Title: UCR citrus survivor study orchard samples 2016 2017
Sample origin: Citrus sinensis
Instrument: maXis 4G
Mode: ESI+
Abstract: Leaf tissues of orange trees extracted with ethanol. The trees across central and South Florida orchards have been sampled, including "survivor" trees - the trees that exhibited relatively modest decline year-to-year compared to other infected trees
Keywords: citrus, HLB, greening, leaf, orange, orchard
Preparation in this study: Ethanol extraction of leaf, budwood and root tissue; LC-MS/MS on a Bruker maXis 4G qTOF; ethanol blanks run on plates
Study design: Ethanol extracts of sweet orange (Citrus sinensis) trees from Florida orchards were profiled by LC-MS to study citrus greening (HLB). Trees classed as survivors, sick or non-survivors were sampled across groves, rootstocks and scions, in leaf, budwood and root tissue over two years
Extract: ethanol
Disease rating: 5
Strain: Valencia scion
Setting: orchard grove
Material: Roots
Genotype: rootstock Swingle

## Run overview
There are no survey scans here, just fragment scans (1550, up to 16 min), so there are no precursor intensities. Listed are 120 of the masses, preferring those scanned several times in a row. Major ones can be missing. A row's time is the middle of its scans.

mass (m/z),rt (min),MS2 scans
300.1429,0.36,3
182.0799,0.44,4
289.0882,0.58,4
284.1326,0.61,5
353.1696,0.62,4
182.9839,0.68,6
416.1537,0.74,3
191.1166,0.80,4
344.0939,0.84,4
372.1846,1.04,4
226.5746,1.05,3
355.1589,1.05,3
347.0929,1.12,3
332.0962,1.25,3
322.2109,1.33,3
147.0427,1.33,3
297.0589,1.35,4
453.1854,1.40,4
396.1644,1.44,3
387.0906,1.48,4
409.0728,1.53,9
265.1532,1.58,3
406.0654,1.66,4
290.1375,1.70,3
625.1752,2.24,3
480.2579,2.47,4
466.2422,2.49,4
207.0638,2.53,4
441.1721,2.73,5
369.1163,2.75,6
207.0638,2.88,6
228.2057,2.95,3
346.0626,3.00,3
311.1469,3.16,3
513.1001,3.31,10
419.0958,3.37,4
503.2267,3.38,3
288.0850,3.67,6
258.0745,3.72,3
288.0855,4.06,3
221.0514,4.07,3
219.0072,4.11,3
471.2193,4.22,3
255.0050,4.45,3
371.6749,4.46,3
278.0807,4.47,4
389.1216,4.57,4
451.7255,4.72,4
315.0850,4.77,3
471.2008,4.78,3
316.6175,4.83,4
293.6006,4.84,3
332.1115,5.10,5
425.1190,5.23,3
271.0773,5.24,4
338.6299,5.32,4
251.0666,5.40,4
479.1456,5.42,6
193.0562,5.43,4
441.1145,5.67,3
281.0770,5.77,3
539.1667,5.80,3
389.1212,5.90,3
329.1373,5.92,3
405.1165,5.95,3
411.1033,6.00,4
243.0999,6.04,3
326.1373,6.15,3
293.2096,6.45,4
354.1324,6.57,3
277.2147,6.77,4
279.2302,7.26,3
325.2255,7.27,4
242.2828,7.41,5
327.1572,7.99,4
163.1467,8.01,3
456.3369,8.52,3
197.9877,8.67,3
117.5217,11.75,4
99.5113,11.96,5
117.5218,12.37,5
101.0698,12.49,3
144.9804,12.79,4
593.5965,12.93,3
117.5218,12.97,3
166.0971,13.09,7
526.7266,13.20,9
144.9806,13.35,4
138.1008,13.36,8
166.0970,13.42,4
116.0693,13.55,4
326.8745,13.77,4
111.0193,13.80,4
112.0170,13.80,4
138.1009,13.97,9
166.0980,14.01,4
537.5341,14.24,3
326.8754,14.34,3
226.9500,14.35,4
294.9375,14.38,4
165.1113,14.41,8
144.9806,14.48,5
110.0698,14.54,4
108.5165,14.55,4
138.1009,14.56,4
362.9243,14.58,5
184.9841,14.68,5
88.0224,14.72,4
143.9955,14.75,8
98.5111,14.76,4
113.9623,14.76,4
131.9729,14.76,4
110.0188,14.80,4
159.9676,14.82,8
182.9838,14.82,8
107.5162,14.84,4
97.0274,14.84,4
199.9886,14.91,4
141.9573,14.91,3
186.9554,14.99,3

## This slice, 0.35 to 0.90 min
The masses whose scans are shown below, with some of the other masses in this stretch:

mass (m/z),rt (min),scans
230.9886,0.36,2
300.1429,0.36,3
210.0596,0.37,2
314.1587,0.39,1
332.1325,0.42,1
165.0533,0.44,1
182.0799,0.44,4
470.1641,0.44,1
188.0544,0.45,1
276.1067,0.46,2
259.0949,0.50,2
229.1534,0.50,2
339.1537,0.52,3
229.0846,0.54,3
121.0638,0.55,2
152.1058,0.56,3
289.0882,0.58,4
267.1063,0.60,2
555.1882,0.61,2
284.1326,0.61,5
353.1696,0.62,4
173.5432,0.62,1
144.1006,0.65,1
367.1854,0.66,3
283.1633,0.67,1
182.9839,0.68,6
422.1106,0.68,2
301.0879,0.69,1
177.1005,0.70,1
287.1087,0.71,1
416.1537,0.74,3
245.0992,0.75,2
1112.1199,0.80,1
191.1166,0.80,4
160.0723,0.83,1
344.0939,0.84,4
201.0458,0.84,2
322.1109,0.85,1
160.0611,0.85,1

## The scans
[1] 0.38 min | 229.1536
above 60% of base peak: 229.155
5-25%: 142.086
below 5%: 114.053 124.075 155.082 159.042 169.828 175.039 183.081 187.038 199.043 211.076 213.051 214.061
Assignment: Best ion formula, uncertain: C11H21N2O3+. This scan alone may not settle the call. (p = 0.84).
Assigned peaks: 229.155 = C11H21N2O3+ (precursor); 155.082 = C7H11N2O2+ loss of C4H10O; 142.086 = C7H12NO2+ loss of C4H9NO; 124.075 = C7H10NO+; 114.053 = C5H8NO2+

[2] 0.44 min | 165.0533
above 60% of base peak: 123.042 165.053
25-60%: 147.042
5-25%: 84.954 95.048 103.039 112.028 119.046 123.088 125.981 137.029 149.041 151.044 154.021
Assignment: Ion formula C9H9O3+; adduct and structure open. (p = 0.99).
Assigned peaks: 165.053 = C9H9O3+ (precursor); 147.042 = C9H7O2+ loss of H2O; 123.042 = C7H7O2+ loss of C2H2O; 95.048 = C6H7O+ loss of C3H2O2

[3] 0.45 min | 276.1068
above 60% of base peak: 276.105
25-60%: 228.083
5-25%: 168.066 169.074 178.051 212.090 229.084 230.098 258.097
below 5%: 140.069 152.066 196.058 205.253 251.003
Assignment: Best ion formula, uncertain: C11H18NO7+. (p = 0.58).
Assigned peaks: 276.105 = C11H18NO7+ (precursor); 258.097 = C11H16NO6+ loss of H2O; 228.083 = C10H14NO5+ loss of CH4O2; 212.090 = C10H14NO4+ loss of CH2O2 + H2O; 196.058 = C9H10NO4+; 168.066 = C8H10NO3+; 140.069 = C7H10NO2+

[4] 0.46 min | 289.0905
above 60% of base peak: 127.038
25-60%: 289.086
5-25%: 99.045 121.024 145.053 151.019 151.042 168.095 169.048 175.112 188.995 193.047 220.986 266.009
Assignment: Best ion formula, uncertain: C12H17O8+. (p = 0.61).
Assigned peaks: 193.047 = C10H9O4+; 169.048 = C8H9O4+; 127.038 = C6H7O3+; 99.045 = C5H7O2+

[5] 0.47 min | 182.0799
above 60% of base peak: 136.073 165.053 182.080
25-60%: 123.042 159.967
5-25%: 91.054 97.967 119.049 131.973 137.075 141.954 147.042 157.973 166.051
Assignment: Ion formula C9H12NO3+; adduct and structure open. This scan alone may not settle the call.

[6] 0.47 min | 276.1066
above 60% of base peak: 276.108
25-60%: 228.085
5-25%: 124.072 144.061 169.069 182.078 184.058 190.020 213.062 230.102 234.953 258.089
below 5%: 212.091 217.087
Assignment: Precursor loses CH2O2 to 230.102, CH2O2 + H2O to 212.091. Tentative formulas, best first: C11H18NO7+ 0.71. If right, neutral C11H17NO7, [M+H]+. Assuming C11H18NO7+: fragment formulas: 230.102 C10H16NO5+, 228.085 C10H14NO5+, 212.091 C10H14NO4+, 184.058 C8H10NO4+, 169.069 C5H13O6+. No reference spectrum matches.

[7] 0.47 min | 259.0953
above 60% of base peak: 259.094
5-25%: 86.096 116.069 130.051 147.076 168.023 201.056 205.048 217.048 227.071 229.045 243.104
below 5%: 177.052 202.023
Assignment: Precursor loses CH4O to 227.071, C3H6 to 217.048. Fragments with one fitting formula: 116.069 C5H10NO2+, 86.096 C5H12N+. Commonly read as 86.096 (leucine or isoleucine immonium), though other structures fit. Formula: undetermined. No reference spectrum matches.

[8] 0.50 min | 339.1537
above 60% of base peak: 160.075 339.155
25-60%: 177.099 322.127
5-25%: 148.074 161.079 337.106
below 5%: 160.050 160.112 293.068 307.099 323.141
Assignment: Likely formula C16H22N2O6 ([M+H]+, ion C16H23N2O6+). This scan alone may not settle the call. (p = 0.93).
Chance of each structure for C16H22N2O6 [M+H]+: NCCc1c[nH]c2ccc(OC3OC(CO)C(O)C(O)C3O)cc12 (in silico) 8%; NCCc1cn(C2CC(O)C(O)C(O)(CO)O2)c2ccc(O)cc12 3%; none of these 89%
Assigned peaks: 339.155 = C16H23N2O6+ (precursor); 322.127 = C16H20NO6+ loss of NH3; 160.075 = C10H10NO+; 148.074 = C9H10NO+

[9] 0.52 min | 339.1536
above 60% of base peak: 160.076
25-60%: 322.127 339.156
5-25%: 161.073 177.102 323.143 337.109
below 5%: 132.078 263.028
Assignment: Likely formula C16H22N2O6 ([M+H]+, ion C16H23N2O6+). (p = 0.95).
Chance of each structure for C16H22N2O6 [M+H]+: NCCc1c[nH]c2ccc(OC3OC(CO)C(O)C(O)C3O)cc12 (in silico) 9%; NCCc1cn(C2CC(O)C(O)C(O)(CO)O2)c2ccc(O)cc12 3%; NCCc1c[nH]c2cc(OC3OC(CO)C(O)C(O)C3O)ccc12 (in silico) 3%; none of these 85%
Assigned peaks: 339.156 = C16H23N2O6+ (precursor); 322.127 = C16H20NO6+ loss of NH3; 177.102 = C10H13N2O+; 160.076 = C10H10NO+; 132.078 = C9H10N+

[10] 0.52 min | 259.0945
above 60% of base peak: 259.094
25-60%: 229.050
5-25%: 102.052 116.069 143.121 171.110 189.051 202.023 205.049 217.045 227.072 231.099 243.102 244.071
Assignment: Precursor loses CO to 231.099. Fragments with one fitting formula: 116.069 C5H10NO2+. Formula: undetermined. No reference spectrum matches.

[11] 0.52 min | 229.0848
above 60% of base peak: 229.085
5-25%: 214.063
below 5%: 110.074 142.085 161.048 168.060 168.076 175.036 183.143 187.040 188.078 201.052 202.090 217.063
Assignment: Best ion formula, uncertain: C14H13O3+.

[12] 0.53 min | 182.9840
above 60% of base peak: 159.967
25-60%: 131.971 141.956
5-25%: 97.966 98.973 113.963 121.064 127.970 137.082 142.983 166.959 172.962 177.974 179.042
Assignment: Reads as inorganic or metal-containing ion. (p = 0.80)

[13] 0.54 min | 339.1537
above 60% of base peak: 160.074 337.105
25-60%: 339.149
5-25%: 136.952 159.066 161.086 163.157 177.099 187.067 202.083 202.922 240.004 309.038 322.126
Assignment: Likely formula C16H22N2O6 ([M+H]+, ion C16H23N2O6+). This scan alone may not settle the call. (p = 0.93).
Chance of each structure for C16H22N2O6 [M+H]+: NCCc1c[nH]c2ccc(OC3OC(CO)C(O)C(O)C3O)cc12 (in silico) 8%; NCCc1cn(C2CC(O)C(O)C(O)(CO)O2)c2ccc(O)cc12 3%; none of these 89%
Assigned peaks: 339.149 = C16H23N2O6+ (precursor); 322.126 = C16H20NO6+ loss of NH3; 202.083 = C12H12NO2+; 177.099 = C10H13N2O+; 160.074 = C10H10NO+; 159.066 = C7H11O4+

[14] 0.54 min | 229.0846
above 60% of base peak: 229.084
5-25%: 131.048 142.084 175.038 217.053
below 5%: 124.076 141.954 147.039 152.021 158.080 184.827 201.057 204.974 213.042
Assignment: Best ion formula, uncertain: C14H13O3+.

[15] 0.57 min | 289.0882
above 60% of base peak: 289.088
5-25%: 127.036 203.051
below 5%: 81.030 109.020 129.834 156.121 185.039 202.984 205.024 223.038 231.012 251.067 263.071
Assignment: Likely formula C10H18O8 ([M+Na]+, ion C10H18NaO8+). This scan alone may not settle the call. (p = 0.91).
Chance of each structure for C10H18O8 [M+Na]+: CC(C)(OC1OC(CO)C(O)C(O)C1O)C(=O)O 17%; none of these 83%
Assigned peaks: 289.088 = C10H18NaO8+ (precursor); 263.071 = C8H16NaO8+ loss of C2H2; 203.051 = C6H12NaO6+ loss of C4H6O2; 127.036 = C4H8NaO3+; 81.030 = C3H6NaO+

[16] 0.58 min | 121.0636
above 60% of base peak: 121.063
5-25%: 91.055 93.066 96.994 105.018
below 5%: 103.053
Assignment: Ion formula C8H9O+; adduct and structure open.

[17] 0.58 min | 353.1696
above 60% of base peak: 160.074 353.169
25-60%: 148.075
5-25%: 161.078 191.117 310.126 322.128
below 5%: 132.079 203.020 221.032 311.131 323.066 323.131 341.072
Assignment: Tentatively CNCCc1c[nH]c2ccc(OC3OC(CO)C(O)C(O)C3O)cc12 or a related isomer (C17H24N2O6, [M+H]+). (p = 0.63). Class: Organooxygen compounds.
Assigned peaks: 353.169 = C17H25N2O6+ (precursor); 322.128 = C16H20NO6+ loss of CH5N; 310.126 = C15H20NO6+ loss of C2H5N; 191.117 = C11H15N2O+; 160.074 = C10H10NO+; 148.075 = C9H10NO+

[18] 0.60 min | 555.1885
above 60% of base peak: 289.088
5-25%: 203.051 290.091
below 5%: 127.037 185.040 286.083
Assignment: Appears at about the same time as scan 15, and together they fit one molecule, C10H18O8, as [M+Na]+ there and [2M+Na]+ here. That would make the ion C20H36NaO16+.
Assigned peaks: 203.051 = C6H12NaO6+; 185.040 = C6H10NaO5+

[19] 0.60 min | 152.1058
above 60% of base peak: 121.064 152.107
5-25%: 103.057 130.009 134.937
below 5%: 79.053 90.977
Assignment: Ion formula C9H14NO+; adduct and structure open. (p = 1.00).
Assigned peaks: 152.107 = C9H14NO+ (precursor); 121.064 = C8H9O+ loss of CH5N; 79.053 = C6H7+ loss of C3H7NO

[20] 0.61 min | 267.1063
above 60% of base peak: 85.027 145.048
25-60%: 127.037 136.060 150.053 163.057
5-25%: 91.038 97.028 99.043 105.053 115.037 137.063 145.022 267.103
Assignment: Comes out with scan 15, and the two masses fit one molecule, C10H18O8, as [M+Na]+ there and [M+H]+ here. The ion is then C10H19O8+.
Assigned peaks: 267.103 = C10H19O8+ (precursor); 145.048 = C6H9O4+; 127.037 = C6H7O3+; 115.037 = C5H7O3+; 105.053 = C4H9O3+; 99.043 = C5H7O2+; 97.028 = C5H5O2+; 91.038 = C3H7O3+; 85.027 = C4H5O2+

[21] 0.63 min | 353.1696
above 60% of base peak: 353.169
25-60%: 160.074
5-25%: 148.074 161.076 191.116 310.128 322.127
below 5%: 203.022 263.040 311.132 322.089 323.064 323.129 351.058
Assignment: Tentatively CNCCc1c[nH]c2ccc(OC3OC(CO)C(O)C(O)C3O)cc12 or a related isomer (C17H24N2O6, [M+H]+). (p = 0.63). Class: Organooxygen compounds.
Assigned peaks: 353.169 = C17H25N2O6+ (precursor); 322.127 = C16H20NO6+ loss of CH5N; 310.128 = C15H20NO6+ loss of C2H5N; 191.116 = C11H15N2O+; 160.074 = C10H10NO+; 148.074 = C9H10NO+

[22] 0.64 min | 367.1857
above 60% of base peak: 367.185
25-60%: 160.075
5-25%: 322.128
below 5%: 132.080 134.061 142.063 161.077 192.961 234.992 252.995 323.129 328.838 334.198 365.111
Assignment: Likely formula C18H26N2O6 ([M+H]+, ion C18H27N2O6+). This scan alone may not settle the call. (p = 0.90).
Chance of each structure for C18H26N2O6 [M+H]+: CN(C)CCc1c[nH]c2ccc(OC3OC(CO)C(O)C(O)C3O)cc12 40%; CN(C)CCc1c[nH]c2cc(OC3OC(CO)C(O)C(O)C3O)ccc12 15%; CN(C)CCc1c[nH]c2cccc(OC3(CO)OC(CO)C(O)C3O)c12 4%; none of these 41%
Assigned peaks: 367.185 = C18H27N2O6+ (precursor); 322.128 = C16H20NO6+ loss of C2H7N; 160.075 = C10H10NO+; 142.063 = C10H8N+

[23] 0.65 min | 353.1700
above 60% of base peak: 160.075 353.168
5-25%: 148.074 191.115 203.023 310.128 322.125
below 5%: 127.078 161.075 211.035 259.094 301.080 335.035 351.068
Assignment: Tentatively CNCCc1c[nH]c2ccc(OC3OC(CO)C(O)C(O)C3O)cc12 or a related isomer (C17H24N2O6, [M+H]+). (p = 0.58).
Assigned peaks: 353.168 = C17H25N2O6+ (precursor); 322.125 = C16H20NO6+ loss of CH5N; 310.128 = C15H20NO6+ loss of C2H5N; 259.094 = C15H15O4+; 211.035 = C8H7N2O5+; 191.115 = C11H15N2O+; 160.075 = C10H10NO+; 148.074 = C9H10NO+

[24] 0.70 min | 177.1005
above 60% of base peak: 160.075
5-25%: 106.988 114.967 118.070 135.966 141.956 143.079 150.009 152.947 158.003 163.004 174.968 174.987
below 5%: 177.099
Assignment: Likely formula C10H12N2O ([M+H]+, ion C10H13N2O+). (p = 0.79).
Assigned peaks: 160.075 = C10H10NO+ loss of NH3

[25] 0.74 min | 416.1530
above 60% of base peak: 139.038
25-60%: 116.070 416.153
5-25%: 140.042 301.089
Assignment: Likely formula C18H25NO10 ([M+H]+, ion C18H26NO10+). (p = 0.85). Class: Carboxylic acids and derivatives.
Assigned peaks: 416.153 = C18H26NO10+ (precursor); 301.089 = C13H17O8+; 139.038 = C7H7O3+; 116.070 = C5H10NO2+

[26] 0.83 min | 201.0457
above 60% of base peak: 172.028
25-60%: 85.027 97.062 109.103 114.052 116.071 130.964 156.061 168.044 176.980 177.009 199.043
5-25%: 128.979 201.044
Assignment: Formula: undetermined. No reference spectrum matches.

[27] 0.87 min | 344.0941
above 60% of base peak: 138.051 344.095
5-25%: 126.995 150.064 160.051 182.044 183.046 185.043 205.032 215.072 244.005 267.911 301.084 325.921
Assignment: Precursor loses C6H10O5 to 182.044. Formula: undetermined. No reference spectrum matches.

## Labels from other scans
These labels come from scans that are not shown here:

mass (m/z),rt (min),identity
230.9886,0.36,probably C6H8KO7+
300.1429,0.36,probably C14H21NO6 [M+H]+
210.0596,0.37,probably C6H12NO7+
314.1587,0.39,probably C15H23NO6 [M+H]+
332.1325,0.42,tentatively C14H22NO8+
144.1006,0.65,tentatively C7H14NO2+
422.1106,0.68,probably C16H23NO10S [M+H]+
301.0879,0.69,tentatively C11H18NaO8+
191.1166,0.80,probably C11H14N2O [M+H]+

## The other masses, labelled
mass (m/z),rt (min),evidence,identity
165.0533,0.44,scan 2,C9H9O3+
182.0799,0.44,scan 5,probably C9H12NO3+
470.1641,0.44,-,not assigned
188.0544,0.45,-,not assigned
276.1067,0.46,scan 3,tentatively C11H18NO7+
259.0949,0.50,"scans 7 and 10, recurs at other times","not assigned (perhaps background, or a peak's tail)"
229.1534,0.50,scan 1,tentatively C11H21N2O3+
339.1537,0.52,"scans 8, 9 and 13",probably C16H22N2O6 [M+H]+
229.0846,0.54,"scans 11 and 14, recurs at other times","tentatively C14H13O3+ (perhaps background, or a peak's tail)"
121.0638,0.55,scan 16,probably C8H9O+
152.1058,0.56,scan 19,C9H14NO+
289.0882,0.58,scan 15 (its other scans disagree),probably C10H18O8 [M+Na]+
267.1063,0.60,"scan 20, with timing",probably [M+H]+ of the molecule that gives 289.0882 (C10H18O8)
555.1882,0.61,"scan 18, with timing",probably [2M+Na]+ of the molecule that gives 289.0882 (C10H18O8)
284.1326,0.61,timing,probably [M+NH4]+ of the molecule that gives 289.0882 (C10H18O8)
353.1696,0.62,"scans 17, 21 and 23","tentatively CNCCc1c[nH]c2ccc(OC3OC(CO)C(O)C(O)C3O)cc12 or an isomer, C17H24N2O6 [M+H]+"
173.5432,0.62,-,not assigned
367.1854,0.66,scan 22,probably C18H26N2O6 [M+H]+
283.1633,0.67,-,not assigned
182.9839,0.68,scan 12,probably an inorganic or metal-containing ion
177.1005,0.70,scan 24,probably C10H12N2O [M+H]+
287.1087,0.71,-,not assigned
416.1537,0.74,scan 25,probably C18H25NO10 [M+H]+
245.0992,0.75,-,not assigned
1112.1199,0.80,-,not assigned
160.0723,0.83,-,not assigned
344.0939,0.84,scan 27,not assigned
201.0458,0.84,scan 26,not assigned
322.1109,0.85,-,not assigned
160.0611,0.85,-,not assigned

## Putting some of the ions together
- At 0.58 min, 4 masses probably come from one molecule, C10H18O8: 289.0882 [M+Na]+, 267.1063 [M+H]+, 284.1326 [M+NH4]+ and 555.1882 [2M+Na]+.